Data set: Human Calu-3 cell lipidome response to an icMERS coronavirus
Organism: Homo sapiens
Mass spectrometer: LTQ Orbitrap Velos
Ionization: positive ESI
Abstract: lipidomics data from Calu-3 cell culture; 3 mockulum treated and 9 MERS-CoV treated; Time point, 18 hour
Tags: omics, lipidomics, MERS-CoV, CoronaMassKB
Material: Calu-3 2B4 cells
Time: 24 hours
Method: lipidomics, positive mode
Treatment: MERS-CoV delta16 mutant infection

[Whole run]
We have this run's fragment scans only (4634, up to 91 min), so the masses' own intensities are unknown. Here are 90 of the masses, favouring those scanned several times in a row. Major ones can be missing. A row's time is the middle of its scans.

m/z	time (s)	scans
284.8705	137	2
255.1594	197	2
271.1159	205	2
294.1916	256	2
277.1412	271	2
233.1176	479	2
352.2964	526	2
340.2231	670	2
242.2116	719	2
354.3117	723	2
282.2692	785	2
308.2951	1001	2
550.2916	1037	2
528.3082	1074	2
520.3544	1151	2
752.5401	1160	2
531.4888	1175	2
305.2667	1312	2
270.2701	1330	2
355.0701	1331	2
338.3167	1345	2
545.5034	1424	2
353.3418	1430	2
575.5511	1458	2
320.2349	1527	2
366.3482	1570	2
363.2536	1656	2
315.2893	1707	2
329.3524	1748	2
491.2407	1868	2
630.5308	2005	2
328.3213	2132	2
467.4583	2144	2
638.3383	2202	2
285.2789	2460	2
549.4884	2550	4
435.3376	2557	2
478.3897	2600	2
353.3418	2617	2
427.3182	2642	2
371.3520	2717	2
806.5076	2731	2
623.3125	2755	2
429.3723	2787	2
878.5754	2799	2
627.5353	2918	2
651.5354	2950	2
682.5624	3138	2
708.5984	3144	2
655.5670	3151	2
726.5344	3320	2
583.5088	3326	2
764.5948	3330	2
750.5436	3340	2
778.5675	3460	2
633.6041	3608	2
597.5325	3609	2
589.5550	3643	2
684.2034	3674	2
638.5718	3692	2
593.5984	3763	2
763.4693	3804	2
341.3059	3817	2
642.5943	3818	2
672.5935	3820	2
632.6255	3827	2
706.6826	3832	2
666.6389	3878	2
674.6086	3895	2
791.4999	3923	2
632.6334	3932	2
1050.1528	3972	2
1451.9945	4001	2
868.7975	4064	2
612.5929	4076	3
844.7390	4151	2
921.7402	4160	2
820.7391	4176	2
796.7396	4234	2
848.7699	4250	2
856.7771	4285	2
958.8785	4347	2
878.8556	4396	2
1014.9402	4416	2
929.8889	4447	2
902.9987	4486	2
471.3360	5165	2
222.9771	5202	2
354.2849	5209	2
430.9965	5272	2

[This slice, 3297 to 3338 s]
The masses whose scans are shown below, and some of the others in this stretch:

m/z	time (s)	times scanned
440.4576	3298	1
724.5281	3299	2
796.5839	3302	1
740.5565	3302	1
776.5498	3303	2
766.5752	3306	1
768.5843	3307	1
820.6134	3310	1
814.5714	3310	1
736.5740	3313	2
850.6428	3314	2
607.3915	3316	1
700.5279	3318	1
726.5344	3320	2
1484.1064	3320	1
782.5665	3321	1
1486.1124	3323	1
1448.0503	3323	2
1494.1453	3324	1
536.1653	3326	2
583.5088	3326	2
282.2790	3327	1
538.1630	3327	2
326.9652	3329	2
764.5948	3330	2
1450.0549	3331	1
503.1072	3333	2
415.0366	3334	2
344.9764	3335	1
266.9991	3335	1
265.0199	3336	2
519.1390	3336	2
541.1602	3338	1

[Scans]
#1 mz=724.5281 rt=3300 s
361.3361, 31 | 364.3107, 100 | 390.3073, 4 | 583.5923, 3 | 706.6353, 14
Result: Probably PE 36:3, C41H76NO8P, as [M+H-H2O]+. This scan alone may not settle the call.
Assigned peaks:
- 361.3361 C24H43NO+•

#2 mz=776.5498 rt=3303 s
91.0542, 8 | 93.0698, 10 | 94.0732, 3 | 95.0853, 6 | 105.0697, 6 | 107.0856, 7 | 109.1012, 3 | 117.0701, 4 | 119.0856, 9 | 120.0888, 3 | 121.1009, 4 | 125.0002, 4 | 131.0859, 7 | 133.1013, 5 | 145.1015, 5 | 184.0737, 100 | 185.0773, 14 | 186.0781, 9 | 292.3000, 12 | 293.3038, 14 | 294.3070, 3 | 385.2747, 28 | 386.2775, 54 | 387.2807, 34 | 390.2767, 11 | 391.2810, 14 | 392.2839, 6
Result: Best ion formula, uncertain: C45H77NO7P+. What was isolated is the M+2 isotope of that ion.

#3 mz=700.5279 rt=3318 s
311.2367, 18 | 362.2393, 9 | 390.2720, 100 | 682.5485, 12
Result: The ion is C39H75NO7P+. This scan alone may not settle the call.

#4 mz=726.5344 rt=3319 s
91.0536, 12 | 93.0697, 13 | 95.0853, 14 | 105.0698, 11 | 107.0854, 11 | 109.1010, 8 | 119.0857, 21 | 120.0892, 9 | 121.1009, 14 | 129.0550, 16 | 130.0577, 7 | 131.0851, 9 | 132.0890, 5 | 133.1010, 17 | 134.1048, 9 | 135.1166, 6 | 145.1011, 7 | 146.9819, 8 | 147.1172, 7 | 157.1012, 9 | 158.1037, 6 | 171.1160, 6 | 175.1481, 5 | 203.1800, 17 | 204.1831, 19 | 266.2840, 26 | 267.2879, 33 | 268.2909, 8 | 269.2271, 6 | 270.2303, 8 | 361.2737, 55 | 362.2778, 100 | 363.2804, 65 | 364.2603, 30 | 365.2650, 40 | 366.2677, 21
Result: Best ion formula, uncertain: C41H75NO7P+. What was isolated is the M+2 isotope of that ion.

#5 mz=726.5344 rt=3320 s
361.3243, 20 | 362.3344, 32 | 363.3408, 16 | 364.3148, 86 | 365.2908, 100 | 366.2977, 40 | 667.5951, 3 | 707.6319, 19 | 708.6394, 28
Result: Best ion formula, uncertain: C41H75NO7P+. What was isolated is the M+2 isotope of that ion.

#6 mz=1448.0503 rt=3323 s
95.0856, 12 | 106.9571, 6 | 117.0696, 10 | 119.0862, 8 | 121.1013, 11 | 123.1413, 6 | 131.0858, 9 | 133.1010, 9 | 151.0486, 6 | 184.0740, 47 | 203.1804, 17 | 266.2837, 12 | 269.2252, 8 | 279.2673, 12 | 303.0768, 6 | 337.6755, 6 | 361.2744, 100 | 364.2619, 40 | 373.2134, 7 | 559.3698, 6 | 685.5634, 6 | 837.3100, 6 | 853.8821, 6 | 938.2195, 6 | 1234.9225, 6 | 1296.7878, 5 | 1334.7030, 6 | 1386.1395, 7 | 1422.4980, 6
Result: Tentatively the lipid PE O-36:5 (C41H74NO7P, [2M+H]+). This ion alone may not settle the call.
Assigned peaks:
- 95.0856 C7H11+
- 117.0696 C9H9+
- 119.0862 C9H11+
- 121.1013 C9H13+
- 131.0858 C10H11+
- 133.1010 C10H13+
- 184.0740 C5H15NO4P+
- 203.1804 C15H23+
- 266.2837 C18H36N+
- 361.2744 C23H37O3+
- 364.2619 C18H39NO4P+

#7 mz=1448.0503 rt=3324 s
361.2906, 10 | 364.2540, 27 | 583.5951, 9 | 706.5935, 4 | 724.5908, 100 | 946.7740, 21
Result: The ion is C82H149N2O14P2+. This ion alone may not settle the call. Much of the strong signal is not assigned to this ion.

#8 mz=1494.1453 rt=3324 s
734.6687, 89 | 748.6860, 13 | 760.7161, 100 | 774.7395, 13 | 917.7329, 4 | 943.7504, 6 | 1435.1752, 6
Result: Best ion formula, uncertain: C80H164N2NaO16P2+. This ion alone may not settle the call. Much of the strong signal is not assigned to this ion.

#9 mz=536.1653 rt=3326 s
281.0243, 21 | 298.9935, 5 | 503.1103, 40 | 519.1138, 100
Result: Reads as siloxane background ion. This scan alone may not settle the call.

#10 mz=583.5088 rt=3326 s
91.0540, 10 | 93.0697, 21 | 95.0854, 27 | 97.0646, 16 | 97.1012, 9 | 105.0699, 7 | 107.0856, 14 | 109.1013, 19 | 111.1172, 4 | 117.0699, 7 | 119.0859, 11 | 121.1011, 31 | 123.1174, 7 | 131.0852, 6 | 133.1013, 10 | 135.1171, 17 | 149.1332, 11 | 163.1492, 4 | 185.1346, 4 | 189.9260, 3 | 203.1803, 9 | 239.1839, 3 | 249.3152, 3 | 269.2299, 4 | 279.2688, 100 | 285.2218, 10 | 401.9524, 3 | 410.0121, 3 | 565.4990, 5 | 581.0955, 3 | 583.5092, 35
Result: Best ion formula, uncertain: C39H67O3+.
Assigned peaks:
- 91.0540 C7H7+
- 93.0697 C7H9+
- 95.0854 C7H11+
- 97.0646 C6H9O+
- 97.1012 C7H13+
- 105.0699 C8H9+
- 107.0856 C8H11+
- 109.1013 C8H13+
- 117.0699 C9H9+
- 119.0859 C9H11+
- 121.1011 C9H13+
- 123.1174 C9H15+
- 131.0852 C10H11+
- 133.1013 C10H13+
- 135.1171 C10H15+
- 149.1332 C11H17+
- 163.1492 C12H19+
- 203.1803 C15H23+
- 279.2688 C19H35O+
- 285.2218 C20H29O+
- 565.4990 C39H65O2+ loss of H2O
- 583.5092 C39H67O3+ precursor

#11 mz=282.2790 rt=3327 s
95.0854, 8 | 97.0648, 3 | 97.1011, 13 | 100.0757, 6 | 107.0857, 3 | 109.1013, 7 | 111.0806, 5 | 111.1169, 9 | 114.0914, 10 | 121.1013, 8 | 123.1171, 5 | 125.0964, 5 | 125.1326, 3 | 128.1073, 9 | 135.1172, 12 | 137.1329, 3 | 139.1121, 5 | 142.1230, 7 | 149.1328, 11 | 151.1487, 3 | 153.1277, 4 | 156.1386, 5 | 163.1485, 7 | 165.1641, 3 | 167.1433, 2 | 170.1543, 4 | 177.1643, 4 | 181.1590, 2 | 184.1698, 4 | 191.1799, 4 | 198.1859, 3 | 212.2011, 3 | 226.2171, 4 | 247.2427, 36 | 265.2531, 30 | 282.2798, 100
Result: [M+H]+ of FA 18:1 amide, C18H35NO; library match, given at the level the spectrum supports.
Assigned peaks:
- 95.0854 C7H11+
- 97.0648 C6H9O+
- 97.1011 C7H13+
- 100.0757 C5H10NO+
- 107.0857 C8H11+
- 109.1013 C8H13+
- 111.0806 C7H11O+
- 111.1169 C8H15+
- 114.0914 C6H12NO+
- 121.1013 C9H13+
- 123.1171 C9H15+
- 125.0964 C8H13O+
- 125.1326 C9H17+
- 128.1073 C7H14NO+
- 135.1172 C10H15+
- 137.1329 C10H17+
- 139.1121 C9H15O+
- 142.1230 C8H16NO+
- 149.1328 C11H17+
- 151.1487 C11H19+
- 153.1277 C10H17O+
- 156.1386 C9H18NO+
- 165.1641 C12H21+
- 167.1433 C11H19O+
- 170.1543 C10H20NO+
- 181.1590 C12H21O+
- 184.1698 C11H22NO+ loss of C7H14
- 198.1859 C12H24NO+ loss of C6H12
- 212.2011 C13H26NO+ loss of C5H10
- 226.2171 C14H28NO+ loss of C4H8
- 247.2427 C18H31+ loss of H2O + NH3
- 265.2531 C18H33O+ loss of NH3
- 282.2798 C18H36NO+ precursor

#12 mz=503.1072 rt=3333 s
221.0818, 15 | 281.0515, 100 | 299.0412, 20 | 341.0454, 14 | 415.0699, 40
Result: Reads as siloxane background ion.

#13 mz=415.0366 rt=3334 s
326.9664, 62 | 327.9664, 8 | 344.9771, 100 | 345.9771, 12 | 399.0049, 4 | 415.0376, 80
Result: Reads as inorganic or metal-containing ion.

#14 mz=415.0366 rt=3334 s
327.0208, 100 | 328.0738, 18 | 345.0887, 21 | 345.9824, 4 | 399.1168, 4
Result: Reads as inorganic or metal-containing ion. This scan alone may not settle the call.

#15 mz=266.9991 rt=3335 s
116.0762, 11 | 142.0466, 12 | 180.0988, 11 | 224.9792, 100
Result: Reads as inorganic or metal-containing ion. This scan alone may not settle the call.

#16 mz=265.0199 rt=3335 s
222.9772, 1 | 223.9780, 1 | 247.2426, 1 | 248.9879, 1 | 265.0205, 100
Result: Reads as inorganic or metal-containing ion.

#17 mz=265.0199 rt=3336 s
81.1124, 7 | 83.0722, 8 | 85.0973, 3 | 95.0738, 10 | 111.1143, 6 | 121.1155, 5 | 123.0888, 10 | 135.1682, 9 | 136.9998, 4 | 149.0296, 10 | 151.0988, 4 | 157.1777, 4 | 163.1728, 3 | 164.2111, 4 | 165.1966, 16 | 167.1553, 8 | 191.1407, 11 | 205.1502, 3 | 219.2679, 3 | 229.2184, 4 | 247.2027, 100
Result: Reads as inorganic or metal-containing ion. This scan alone may not settle the call.

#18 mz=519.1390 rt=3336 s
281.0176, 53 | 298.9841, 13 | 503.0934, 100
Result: Reads as siloxane background ion. This scan alone may not settle the call.

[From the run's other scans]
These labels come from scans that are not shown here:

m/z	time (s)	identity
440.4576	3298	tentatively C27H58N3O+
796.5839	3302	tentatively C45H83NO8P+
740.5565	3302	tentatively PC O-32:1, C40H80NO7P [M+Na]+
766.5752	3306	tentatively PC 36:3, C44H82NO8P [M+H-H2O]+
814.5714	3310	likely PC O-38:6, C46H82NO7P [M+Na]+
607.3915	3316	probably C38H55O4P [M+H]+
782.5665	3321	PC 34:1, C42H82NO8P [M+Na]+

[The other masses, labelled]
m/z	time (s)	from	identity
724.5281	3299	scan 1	likely PE 36:3, C41H76NO8P [M+H-H2O]+
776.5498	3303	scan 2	perhaps an isotope peak of C45H77NO7P+
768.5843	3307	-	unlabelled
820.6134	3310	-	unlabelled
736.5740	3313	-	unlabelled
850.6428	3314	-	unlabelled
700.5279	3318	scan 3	probably C39H75NO7P+
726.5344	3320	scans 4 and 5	perhaps an isotope peak of C41H75NO7P+
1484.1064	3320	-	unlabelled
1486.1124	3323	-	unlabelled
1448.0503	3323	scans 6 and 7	tentatively PE O-36:5, C41H74NO7P [2M+H]+
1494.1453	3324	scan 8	tentatively C80H164N2NaO16P2+ (the spectrum may be mixed)
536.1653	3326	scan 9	probably a siloxane background ion
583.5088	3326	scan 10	tentatively C39H67O3+
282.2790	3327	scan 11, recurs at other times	putatively FA 18:1 amide, C18H35NO [M+H]+, usually a lab contaminant (perhaps background, or a peak's tail)
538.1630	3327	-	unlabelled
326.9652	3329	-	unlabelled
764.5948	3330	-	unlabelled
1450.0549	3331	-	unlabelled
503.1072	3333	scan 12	probably a siloxane background ion
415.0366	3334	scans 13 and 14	probably an inorganic or metal-containing ion
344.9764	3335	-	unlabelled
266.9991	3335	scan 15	probably an inorganic or metal-containing ion
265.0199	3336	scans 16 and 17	probably an inorganic or metal-containing ion
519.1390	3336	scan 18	probably a siloxane background ion
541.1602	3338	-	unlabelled